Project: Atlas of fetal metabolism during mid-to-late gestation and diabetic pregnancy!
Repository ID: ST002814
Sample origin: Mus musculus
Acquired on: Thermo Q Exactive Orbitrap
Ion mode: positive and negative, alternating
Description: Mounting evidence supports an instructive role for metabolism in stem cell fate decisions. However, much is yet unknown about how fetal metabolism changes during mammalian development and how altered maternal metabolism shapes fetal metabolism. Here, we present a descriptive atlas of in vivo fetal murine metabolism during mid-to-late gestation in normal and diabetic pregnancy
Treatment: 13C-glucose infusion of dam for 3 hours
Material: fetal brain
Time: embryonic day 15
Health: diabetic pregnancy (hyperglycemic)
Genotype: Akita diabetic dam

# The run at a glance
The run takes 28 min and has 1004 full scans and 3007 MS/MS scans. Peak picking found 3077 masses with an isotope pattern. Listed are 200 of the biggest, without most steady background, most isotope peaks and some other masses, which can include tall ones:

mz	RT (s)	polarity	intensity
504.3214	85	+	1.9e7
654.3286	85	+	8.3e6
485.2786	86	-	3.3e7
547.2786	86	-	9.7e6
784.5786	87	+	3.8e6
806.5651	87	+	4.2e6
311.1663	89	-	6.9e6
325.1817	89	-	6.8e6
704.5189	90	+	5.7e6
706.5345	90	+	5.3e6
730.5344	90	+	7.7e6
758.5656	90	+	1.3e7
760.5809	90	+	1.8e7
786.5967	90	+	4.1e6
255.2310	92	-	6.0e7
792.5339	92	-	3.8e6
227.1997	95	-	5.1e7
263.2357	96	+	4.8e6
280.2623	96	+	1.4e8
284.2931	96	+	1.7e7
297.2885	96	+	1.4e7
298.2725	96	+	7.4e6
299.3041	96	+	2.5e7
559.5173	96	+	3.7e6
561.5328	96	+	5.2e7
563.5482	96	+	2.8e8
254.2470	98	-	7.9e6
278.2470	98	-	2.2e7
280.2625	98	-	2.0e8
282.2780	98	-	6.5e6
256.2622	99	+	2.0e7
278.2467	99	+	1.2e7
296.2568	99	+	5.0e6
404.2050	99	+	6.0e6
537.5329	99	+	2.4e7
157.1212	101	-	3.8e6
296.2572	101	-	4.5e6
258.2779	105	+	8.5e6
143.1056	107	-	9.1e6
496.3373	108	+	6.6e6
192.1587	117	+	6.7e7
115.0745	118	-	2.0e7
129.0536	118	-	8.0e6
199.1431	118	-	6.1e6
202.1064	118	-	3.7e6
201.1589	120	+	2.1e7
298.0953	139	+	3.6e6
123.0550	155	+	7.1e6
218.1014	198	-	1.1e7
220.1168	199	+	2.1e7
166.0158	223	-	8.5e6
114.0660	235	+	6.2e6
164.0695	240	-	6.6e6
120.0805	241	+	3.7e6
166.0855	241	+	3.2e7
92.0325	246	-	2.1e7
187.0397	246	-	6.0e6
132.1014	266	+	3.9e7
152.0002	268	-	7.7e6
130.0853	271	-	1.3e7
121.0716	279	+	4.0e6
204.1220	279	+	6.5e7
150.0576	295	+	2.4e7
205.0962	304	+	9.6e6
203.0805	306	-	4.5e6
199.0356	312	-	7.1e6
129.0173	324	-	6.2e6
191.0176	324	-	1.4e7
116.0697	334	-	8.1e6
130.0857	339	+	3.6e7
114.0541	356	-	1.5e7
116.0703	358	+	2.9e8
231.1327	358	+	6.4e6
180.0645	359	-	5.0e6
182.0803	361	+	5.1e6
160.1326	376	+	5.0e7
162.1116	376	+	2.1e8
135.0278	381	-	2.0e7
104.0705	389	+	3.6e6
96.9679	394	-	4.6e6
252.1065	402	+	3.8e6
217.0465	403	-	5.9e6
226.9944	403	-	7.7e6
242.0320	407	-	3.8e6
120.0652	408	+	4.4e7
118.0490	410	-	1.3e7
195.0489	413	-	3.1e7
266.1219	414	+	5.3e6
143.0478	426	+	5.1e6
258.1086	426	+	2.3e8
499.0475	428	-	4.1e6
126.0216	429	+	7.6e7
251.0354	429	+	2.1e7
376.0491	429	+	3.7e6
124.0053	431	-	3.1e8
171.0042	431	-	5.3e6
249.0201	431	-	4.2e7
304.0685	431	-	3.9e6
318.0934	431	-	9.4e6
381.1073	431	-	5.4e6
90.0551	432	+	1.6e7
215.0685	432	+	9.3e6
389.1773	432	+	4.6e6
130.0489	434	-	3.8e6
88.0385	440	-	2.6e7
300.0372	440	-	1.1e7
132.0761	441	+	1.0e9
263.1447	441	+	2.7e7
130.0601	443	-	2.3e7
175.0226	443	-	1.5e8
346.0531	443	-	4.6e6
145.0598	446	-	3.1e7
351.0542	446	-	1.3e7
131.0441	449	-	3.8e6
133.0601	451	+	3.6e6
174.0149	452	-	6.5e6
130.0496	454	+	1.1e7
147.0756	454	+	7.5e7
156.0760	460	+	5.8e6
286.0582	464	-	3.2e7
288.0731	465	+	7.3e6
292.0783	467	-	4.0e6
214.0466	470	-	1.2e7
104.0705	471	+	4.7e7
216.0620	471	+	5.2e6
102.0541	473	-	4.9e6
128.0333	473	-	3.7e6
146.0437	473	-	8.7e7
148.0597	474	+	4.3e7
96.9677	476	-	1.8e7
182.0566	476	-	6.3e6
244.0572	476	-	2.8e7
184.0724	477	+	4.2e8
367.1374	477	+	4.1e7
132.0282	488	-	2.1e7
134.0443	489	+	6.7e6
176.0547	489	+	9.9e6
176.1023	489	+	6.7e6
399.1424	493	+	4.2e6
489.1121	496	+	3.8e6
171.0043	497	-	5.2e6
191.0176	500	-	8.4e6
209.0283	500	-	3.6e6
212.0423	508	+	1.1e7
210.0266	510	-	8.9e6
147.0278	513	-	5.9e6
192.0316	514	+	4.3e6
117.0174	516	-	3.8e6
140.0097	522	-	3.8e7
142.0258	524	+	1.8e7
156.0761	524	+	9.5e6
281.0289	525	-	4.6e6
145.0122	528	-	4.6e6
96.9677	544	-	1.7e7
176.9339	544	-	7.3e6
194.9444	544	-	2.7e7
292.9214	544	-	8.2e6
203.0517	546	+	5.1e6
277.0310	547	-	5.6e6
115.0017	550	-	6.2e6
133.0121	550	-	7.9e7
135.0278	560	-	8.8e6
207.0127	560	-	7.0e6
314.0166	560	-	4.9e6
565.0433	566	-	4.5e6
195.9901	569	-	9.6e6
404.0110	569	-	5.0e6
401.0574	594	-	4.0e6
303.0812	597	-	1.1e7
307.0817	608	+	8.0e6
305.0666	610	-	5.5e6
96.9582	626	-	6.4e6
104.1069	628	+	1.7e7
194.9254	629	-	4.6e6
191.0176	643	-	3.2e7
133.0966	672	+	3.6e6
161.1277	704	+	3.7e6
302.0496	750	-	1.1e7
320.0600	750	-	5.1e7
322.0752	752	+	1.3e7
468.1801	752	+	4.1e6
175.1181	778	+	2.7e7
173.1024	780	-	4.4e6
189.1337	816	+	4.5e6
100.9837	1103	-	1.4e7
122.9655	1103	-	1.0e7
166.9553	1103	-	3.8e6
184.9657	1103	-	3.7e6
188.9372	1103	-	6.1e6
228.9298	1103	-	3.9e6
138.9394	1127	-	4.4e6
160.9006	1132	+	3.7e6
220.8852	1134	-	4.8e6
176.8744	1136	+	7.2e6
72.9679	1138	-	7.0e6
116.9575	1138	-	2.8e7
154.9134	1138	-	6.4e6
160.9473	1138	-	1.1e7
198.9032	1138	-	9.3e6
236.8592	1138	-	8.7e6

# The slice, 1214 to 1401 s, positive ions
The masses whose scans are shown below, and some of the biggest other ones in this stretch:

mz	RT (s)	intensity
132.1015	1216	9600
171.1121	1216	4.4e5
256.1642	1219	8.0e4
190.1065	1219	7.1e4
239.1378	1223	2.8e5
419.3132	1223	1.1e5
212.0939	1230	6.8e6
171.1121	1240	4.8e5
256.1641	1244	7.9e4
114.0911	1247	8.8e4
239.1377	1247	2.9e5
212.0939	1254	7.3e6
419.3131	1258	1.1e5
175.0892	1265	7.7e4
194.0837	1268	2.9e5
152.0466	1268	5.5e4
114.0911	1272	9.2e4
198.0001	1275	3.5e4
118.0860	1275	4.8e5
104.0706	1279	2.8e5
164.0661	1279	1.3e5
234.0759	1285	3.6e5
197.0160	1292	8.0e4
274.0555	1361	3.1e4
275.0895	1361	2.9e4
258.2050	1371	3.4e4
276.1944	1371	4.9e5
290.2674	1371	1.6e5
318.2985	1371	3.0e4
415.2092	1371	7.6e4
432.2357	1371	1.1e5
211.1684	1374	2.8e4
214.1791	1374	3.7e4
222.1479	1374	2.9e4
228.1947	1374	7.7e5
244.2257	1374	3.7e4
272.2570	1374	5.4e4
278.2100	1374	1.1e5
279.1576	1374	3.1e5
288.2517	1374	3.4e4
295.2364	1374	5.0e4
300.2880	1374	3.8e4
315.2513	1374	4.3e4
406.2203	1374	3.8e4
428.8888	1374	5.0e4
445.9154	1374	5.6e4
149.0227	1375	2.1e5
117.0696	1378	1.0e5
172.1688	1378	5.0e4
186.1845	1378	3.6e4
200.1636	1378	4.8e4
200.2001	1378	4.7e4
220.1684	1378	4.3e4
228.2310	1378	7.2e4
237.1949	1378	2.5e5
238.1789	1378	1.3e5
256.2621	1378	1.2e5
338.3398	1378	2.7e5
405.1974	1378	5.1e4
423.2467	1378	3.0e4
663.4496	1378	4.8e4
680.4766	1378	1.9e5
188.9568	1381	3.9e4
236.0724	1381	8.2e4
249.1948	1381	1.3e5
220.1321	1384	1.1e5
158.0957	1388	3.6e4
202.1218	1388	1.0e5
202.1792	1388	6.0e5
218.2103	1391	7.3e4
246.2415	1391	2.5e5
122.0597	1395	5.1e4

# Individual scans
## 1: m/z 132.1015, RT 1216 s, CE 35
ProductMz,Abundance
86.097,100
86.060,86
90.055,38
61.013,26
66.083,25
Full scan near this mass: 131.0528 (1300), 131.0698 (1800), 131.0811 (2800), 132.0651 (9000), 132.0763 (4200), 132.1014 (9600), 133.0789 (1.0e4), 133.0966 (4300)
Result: Likely formula C6H13NO2 ([M+H]+, ion C6H14NO2+). The spectrum may be mixed.
Fragment ions:
- 90.055: C3H8NO2+
- 86.097: C5H12N+
- 86.060: C4H8NO+

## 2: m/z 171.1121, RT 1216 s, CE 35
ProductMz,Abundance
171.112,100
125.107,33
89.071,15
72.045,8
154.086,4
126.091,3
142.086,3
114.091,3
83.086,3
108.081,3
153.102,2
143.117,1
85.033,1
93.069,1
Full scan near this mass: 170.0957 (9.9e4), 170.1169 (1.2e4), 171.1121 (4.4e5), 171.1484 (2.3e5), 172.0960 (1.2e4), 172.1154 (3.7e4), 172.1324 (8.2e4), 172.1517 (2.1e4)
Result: Ion formula C8H15N2O2+; adduct and structure open.
Fragment ions:
- 171.112: C8H15N2O2+ precursor
- 154.086: C8H12NO2+
- 153.102: C8H13N2O+
- 142.086: C7H12NO2+
- 126.091: C7H12NO+
- 125.107: C7H13N2+
- 114.091: C6H12NO+
- 108.081: C7H10N+
- 89.071: C3H9N2O+
- 83.086: C6H11+
- 72.045: C3H6NO+
Structure candidates for C8H14N2O2 [M+H]+, most likely first:
- 1,5-diazecane-2,6-dione, O=C1CCCCNC(=O)CCN1: 10%
- something else: 90%

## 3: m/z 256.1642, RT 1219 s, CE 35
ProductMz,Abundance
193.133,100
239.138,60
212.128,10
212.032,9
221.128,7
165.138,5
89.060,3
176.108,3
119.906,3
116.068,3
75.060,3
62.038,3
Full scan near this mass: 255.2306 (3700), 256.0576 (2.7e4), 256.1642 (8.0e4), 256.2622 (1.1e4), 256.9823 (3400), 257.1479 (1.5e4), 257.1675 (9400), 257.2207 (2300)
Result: Likely formula C12H18N2O3 ([M+NH4]+, ion C12H22N3O3+).
Fragment ions:
- 239.138: C12H19N2O3+
- 221.128: C12H17N2O2+
- 212.128: C11H18NO3+
- 193.133: C11H17N2O+
- 165.138: C10H17N2+

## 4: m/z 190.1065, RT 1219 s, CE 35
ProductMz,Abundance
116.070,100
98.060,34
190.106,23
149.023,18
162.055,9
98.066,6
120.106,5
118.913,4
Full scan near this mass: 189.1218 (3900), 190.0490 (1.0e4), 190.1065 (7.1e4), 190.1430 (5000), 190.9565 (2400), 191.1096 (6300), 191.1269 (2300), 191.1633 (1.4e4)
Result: Ion formula C8H16NO4+; adduct and structure open.
Fragment ions:
- 190.106: C8H16NO4+ precursor
- 116.070: C5H10NO2+
- 98.060: C5H8NO+

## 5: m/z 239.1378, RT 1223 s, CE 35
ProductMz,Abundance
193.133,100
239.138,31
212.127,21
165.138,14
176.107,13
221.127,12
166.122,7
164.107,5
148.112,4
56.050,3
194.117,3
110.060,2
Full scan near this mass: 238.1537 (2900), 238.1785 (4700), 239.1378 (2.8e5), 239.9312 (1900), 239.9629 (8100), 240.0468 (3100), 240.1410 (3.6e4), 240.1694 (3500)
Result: Ion formula C12H19N2O3+; adduct and structure open. Likely class: Carboxylic acids and derivatives.
Fragment ions:
- 239.138: C12H19N2O3+ precursor
- 221.127: C12H17N2O2+
- 212.127: C11H18NO3+
- 193.133: C11H17N2O+
- 176.107: C11H14NO+
- 166.122: C10H16NO+
- 165.138: C10H17N2+
- 164.107: C10H14NO+
- 148.112: C10H14N+

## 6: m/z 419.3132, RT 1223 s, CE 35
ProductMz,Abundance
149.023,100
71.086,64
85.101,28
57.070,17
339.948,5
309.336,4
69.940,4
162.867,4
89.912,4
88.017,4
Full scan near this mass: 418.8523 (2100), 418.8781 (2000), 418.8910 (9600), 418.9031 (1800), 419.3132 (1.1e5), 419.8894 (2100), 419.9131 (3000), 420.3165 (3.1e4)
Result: Ion formula C26H43O4+; adduct and structure open. Likely class: Benzene and substituted derivatives.
Fragment ions:
- 149.023: C8H5O3+
- 85.101: C6H13+
- 71.086: C5H11+
- 57.070: C4H9+

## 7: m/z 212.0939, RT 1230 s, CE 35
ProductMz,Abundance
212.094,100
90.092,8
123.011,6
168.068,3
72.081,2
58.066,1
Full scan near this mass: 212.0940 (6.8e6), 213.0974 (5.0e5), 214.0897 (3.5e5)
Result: Ion formula C7H18NO4S+; adduct and structure open. Likely class: Organic sulfonic acids and derivatives.
Fragment ions:
- 212.094: C7H18NO4S+ precursor
- 168.068: C5H14NO3S+
- 123.011: C3H7O3S+
- 90.092: C4H12NO+
- 72.081: C4H10N+
- 58.066: C3H8N+

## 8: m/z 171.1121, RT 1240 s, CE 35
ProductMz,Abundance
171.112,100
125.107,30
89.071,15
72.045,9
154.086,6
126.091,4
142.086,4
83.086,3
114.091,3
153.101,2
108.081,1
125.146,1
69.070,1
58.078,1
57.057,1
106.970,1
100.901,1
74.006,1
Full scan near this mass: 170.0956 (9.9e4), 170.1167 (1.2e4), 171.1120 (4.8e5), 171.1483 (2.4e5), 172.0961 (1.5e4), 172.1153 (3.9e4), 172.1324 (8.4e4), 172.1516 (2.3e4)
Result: Ion formula C8H15N2O2+; adduct and structure open.
Fragment ions:
- 171.112: C8H15N2O2+ precursor
- 154.086: C8H12NO2+
- 153.101: C8H13N2O+
- 142.086: C7H12NO2+
- 126.091: C7H12NO+
- 125.107: C7H13N2+
- 114.091: C6H12NO+
- 89.071: C3H9N2O+
- 83.086: C6H11+
- 72.045: C3H6NO+
Structure candidates for C8H14N2O2 [M+H]+, most likely first:
- 1,5-diazecane-2,6-dione, O=C1CCCCNC(=O)CCN1: 10%
- something else: 90%

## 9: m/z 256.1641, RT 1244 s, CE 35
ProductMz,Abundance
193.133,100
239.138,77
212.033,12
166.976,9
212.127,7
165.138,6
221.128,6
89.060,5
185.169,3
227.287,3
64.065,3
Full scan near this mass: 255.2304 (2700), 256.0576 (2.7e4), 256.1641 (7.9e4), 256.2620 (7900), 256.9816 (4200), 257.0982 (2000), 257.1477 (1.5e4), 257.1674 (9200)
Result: Likely formula C12H18N2O3 ([M+NH4]+, ion C12H22N3O3+).
Fragment ions:
- 239.138: C12H19N2O3+
- 221.128: C12H17N2O2+
- 193.133: C11H17N2O+
- 165.138: C10H17N2+

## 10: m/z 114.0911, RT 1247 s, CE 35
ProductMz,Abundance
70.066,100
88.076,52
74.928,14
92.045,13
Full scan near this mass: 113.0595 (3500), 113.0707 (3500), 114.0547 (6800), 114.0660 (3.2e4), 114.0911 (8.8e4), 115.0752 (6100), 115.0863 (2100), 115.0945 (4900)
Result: Ion formula C6H12NO+; adduct and structure open.
Fragment ions:
- 88.076: C4H10NO+
- 70.066: C4H8N+
Structure candidates for C6H11NO [M+H]+, most likely first:
- 2,4,5-trimethyl-2,5-dihydro-1,3-oxazole, CC1=NC(C)OC1C: 26%
- something else: 74%

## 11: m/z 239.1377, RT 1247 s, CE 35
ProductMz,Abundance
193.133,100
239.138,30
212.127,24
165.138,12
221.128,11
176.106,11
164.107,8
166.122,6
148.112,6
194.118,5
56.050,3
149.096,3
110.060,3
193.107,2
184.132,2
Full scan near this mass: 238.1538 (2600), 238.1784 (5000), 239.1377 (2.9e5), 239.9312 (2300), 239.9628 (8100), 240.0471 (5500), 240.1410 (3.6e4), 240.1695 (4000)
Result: Ion formula C12H19N2O3+; adduct and structure open.
Fragment ions:
- 239.138: C12H19N2O3+ precursor
- 221.128: C12H17N2O2+
- 212.127: C11H18NO3+
- 194.118: C11H16NO2+
- 193.133: C11H17N2O+
- 176.106: C11H14NO+
- 166.122: C10H16NO+
- 165.138: C10H17N2+
- 164.107: C10H14NO+
- 148.112: C10H14N+

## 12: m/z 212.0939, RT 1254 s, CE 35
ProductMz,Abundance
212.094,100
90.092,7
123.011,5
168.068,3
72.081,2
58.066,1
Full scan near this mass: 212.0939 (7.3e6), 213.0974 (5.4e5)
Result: Ion formula C7H18NO4S+; adduct and structure open. Likely class: Organic sulfonic acids and derivatives.
Fragment ions:
- 212.094: C7H18NO4S+ precursor
- 168.068: C5H14NO3S+
- 123.011: C3H7O3S+
- 90.092: C4H12NO+
- 72.081: C4H10N+
- 58.066: C3H8N+

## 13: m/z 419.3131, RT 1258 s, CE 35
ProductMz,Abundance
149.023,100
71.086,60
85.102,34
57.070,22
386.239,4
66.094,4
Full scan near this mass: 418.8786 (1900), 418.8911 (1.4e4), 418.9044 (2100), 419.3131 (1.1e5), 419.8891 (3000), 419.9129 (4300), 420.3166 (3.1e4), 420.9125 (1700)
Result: Precursor ion composition C26H43O4+; no structure assigned.
Fragment ions:
- 149.023: C8H5O3+
- 85.102: C6H13+
- 71.086: C5H11+
- 57.070: C4H9+

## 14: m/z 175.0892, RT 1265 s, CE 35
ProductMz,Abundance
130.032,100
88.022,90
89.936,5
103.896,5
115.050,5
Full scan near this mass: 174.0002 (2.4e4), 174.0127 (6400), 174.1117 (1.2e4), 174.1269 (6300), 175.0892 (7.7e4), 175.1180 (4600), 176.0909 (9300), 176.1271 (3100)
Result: Likely formula C7H14N2OS ([M+H]+, ion C7H15N2OS+).
Fragment ions:
- 130.032: C5H8NOS+
- 88.022: C3H6NS+

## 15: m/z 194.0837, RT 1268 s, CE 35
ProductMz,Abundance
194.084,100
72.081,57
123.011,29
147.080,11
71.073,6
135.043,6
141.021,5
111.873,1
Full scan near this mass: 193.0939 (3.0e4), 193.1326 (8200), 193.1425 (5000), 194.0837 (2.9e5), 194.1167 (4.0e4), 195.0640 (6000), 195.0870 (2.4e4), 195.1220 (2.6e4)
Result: Ion formula probably C7H16NO3S+.
Fragment ions:
- 194.084: C7H16NO3S+ precursor
- 123.011: C3H7O3S+
- 72.081: C4H10N+

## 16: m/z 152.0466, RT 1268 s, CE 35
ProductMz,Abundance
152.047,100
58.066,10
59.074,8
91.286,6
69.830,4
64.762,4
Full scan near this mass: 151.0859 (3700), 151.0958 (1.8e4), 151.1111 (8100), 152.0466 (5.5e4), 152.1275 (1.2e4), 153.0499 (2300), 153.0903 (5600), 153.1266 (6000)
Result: Ion formula C6H11KNO+; adduct and structure open. This ion alone may not settle the call.
Fragment ions:
- 152.047: C6H11KNO+ precursor
- 58.066: C3H8N+

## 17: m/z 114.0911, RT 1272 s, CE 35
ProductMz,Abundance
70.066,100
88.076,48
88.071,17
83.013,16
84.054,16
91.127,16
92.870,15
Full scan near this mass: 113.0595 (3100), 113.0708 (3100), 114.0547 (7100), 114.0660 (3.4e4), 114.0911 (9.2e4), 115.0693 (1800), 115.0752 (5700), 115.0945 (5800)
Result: Ion formula probably C6H12NO+.
Fragment ions:
- 88.076: C4H10NO+
- 70.066: C4H8N+
Structure candidates for C6H11NO [M+H]+, most likely first:
- 2,4,5-trimethyl-2,5-dihydro-1,3-oxazole, CC1=NC(C)OC1C: 28%
- something else: 72%

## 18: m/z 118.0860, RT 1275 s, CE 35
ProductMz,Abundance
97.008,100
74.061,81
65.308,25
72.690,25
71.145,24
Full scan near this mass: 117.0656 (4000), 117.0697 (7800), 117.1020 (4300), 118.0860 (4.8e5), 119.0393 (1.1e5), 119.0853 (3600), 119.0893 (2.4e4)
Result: Ion formula C5H12NO2+; adduct and structure open. This scan alone may not settle the call. Some main peaks are unassigned, so the spectrum may be mixed.

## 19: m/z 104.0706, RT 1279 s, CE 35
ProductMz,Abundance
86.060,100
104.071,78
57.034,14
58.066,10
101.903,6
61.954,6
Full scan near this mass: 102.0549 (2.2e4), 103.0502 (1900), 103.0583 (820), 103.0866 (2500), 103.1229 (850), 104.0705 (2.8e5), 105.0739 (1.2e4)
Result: [M+H]+ of C4H9NO2; best candidate, uncertain: 3-aminoisobutanoic acid, CC(CN)C(=O)O.
Fragment ions:
- 104.071: C4H10NO2+ precursor
- 86.060: C4H8NO+
- 58.066: C3H8N+
- 57.034: C3H5O+
Structure candidates for C4H9NO2 [M+H]+, most likely first:
- 3-aminoisobutanoic acid, CC(CN)C(=O)O: 62%
- something else: 38%

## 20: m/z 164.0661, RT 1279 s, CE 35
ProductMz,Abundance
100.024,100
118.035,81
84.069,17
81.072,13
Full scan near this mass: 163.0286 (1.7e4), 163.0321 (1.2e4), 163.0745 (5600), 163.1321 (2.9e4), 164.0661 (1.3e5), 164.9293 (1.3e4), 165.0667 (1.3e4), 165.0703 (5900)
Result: Likely magnesium adduct ion: MgC6H10N3O+. This scan alone may not settle the call.

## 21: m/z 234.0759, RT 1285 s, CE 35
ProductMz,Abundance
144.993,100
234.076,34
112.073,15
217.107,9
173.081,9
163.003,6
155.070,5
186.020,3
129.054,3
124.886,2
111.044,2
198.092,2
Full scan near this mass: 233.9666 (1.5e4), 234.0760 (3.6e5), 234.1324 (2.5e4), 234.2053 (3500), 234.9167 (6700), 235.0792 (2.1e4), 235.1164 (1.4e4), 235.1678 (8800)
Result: [M+Na]+ of C7H17NO4S; best candidate, uncertain: C[N+](C)(CCO)CCCS(=O)(=O)[O-]. Likely class: Organic sulfonic acids and derivatives.
Fragment ions:
- 234.076: C7H17NNaO4S+ precursor
- 163.003: C3H8NaO4S+
- 144.993: C3H6NaO3S+
- 112.073: C4H11NNaO+
Structure candidates for C7H17NO4S [M+Na]+, most likely first:
- C[N+](C)(CCO)CCCS(=O)(=O)[O-]: 59%
- something else: 41%

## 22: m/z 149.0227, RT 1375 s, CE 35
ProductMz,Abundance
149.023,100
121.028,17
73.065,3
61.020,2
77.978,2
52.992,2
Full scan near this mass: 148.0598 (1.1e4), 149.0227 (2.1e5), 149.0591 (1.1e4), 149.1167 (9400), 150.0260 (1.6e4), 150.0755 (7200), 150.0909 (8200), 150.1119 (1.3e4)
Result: Ion formula C8H5O3+; adduct and structure open. May be an in-source fragment.
Fragment ions:
- 149.023: C8H5O3+ precursor
- 121.028: C7H5O2+

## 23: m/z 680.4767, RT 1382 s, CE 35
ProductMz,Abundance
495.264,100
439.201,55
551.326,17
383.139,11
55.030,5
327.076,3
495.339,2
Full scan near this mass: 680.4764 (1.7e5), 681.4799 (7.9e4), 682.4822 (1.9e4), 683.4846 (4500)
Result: [M+NH4]+ of C42H63O4P; a weak lead is Tris(2,4-di-tert-butylphenyl)phosphate, CC(C)(C)c1ccc(OP(=O)(Oc2ccc(C(C)(C)C)cc2C(C)(C)C)Oc2ccc(C(C)(C)C)cc2C(C)(C)C)c(C(C)(C)C)c1 or something close to it.
Fragment ions:
- 551.326: C34H48O4P+
- 495.264: C30H40O4P+
- 439.201: C26H32O4P+
- 383.139: C22H24O4P+
Structure candidates for C42H63O4P [M+NH4]+, most likely first:
- Tris(2,4-di-tert-butylphenyl)phosphate, CC(C)(C)c1ccc(OP(=O)(Oc2ccc(C(C)(C)C)cc2C(C)(C)C)Oc2ccc(C(C)(C)C)cc2C(C)(C)C)c(C(C)(C)C)c1: 46%
- tris(3,5-ditert-butylphenyl) phosphate, CC(C)(C)c1cc(OP(=O)(Oc2cc(C(C)(C)C)cc(C(C)(C)C)c2)Oc2cc(C(C)(C)C)cc(C(C)(C)C)c2)cc(C(C)(C)C)c1: 3%
- something else: 51%

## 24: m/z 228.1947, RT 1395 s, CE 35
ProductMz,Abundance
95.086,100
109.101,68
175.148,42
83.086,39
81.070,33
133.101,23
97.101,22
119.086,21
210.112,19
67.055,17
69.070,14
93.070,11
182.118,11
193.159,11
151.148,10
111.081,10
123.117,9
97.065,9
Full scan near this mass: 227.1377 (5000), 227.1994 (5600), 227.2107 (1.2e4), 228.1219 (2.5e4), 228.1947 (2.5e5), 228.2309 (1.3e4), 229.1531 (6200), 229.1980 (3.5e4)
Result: Ion formula C13H26NO2+; adduct and structure open.
Fragment ions:
- 193.159: C13H21O+
- 175.148: C13H19+
- 151.148: C11H19+
- 133.101: C10H13+
- 123.117: C9H15+
- 119.086: C9H11+
- 111.081: C7H11O+
- 109.101: C8H13+
- 97.101: C7H13+
- 97.065: C6H9O+
- 95.086: C7H11+
- 93.070: C7H9+
- 83.086: C6H11+
- 81.070: C6H9+
- 69.070: C5H9+
- 67.055: C5H7+

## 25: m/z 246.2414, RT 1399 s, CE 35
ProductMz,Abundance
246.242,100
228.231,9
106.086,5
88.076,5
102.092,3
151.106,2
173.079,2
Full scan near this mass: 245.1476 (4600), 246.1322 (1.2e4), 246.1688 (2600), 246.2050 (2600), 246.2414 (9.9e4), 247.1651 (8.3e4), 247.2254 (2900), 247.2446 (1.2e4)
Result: Ion formula C14H32NO2+; adduct and structure open.
Fragment ions:
- 246.242: C14H32NO2+ precursor
- 228.231: C14H30NO+

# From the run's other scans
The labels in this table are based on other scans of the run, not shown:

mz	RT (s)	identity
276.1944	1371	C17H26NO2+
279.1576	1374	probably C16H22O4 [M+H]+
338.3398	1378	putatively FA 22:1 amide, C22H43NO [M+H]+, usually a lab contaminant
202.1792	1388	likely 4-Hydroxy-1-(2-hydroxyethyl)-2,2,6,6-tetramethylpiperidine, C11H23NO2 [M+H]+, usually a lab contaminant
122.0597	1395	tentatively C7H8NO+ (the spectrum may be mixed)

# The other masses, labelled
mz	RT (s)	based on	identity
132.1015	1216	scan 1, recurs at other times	probably C6H13NO2 [M+H]+ (the spectrum may be mixed) (perhaps background, or a peak's tail)
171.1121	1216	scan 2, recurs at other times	C8H15N2O2+ (perhaps background, or a peak's tail)
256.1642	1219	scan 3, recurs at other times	probably C12H18N2O3 [M+NH4]+ (perhaps background, or a peak's tail)
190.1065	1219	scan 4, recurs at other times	C8H16NO4+ (perhaps background, or a peak's tail)
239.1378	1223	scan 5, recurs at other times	C12H19N2O3+ (perhaps background, or a peak's tail)
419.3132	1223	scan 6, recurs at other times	C26H43O4+ (perhaps background, or a peak's tail)
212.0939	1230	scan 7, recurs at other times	C7H18NO4S+ (perhaps background, or a peak's tail)
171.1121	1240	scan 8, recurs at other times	C8H15N2O2+ (perhaps background, or a peak's tail)
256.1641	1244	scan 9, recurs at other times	probably C12H18N2O3 [M+NH4]+ (perhaps background, or a peak's tail)
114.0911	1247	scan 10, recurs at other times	C6H12NO+ (perhaps background, or a peak's tail)
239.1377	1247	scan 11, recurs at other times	C12H19N2O3+ (perhaps background, or a peak's tail)
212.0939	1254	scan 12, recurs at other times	C7H18NO4S+ (perhaps background, or a peak's tail)
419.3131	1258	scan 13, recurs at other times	C26H43O4+ (perhaps background, or a peak's tail)
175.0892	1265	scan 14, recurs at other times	probably C7H14N2OS [M+H]+ (perhaps background, or a peak's tail)
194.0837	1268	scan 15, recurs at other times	tentatively C7H16NO3S+ (perhaps background, or a peak's tail)
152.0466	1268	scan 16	probably C6H11KNO+
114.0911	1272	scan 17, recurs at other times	tentatively C6H12NO+ (perhaps background, or a peak's tail)
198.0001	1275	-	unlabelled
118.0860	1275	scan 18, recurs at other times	probably C5H12NO2+ (the spectrum may be mixed) (perhaps background, or a peak's tail)
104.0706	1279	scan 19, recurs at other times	tentatively 3-aminoisobutanoic acid, C4H9NO2 [M+H]+ (perhaps background, or a peak's tail)
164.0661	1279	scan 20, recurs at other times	probably a magnesium adduct ion (perhaps background, or a peak's tail)
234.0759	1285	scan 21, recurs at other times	tentatively C[N+](C)(CCO)CCCS(=O)(=O)[O-], C7H17NO4S [M+Na]+, usually a lab contaminant (perhaps background, or a peak's tail)
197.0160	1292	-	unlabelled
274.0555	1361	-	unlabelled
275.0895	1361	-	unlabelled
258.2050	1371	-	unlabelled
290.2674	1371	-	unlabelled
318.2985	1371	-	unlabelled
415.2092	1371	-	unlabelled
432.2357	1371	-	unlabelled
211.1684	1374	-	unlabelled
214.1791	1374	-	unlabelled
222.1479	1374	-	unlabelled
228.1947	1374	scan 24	C13H26NO2+
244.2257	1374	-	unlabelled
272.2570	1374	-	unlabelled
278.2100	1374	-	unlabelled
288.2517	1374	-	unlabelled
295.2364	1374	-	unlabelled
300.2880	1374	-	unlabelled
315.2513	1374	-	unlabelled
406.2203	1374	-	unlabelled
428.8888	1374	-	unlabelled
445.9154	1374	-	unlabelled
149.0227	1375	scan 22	C8H5O3+
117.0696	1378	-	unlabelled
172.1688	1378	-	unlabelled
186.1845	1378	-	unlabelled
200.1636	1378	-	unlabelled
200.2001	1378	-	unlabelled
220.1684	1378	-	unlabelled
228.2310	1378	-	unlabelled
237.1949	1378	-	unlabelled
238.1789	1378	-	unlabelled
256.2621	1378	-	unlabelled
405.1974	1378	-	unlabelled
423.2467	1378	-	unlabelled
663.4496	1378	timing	probably [M+H]+ of the molecule that gives 680.4766 (tentatively Tris(2,4-di-tert-butylphenyl)phosphate or an isomer), usually a lab contaminant
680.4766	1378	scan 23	tentatively Tris(2,4-di-tert-butylphenyl)phosphate or an isomer, C42H63O4P [M+NH4]+, usually a lab contaminant
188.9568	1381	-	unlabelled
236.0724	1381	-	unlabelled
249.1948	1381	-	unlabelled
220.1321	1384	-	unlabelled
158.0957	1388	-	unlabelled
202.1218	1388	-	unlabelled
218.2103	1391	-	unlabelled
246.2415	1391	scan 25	C14H32NO2+

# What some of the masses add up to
- At 1378 s, 2 masses probably come from one molecule, tentatively Tris(2,4-di-tert-butylphenyl)phosphate or an isomer (C42H63O4P), usually a lab contaminant: 680.4766 [M+NH4]+ and 663.4496 [M+H]+.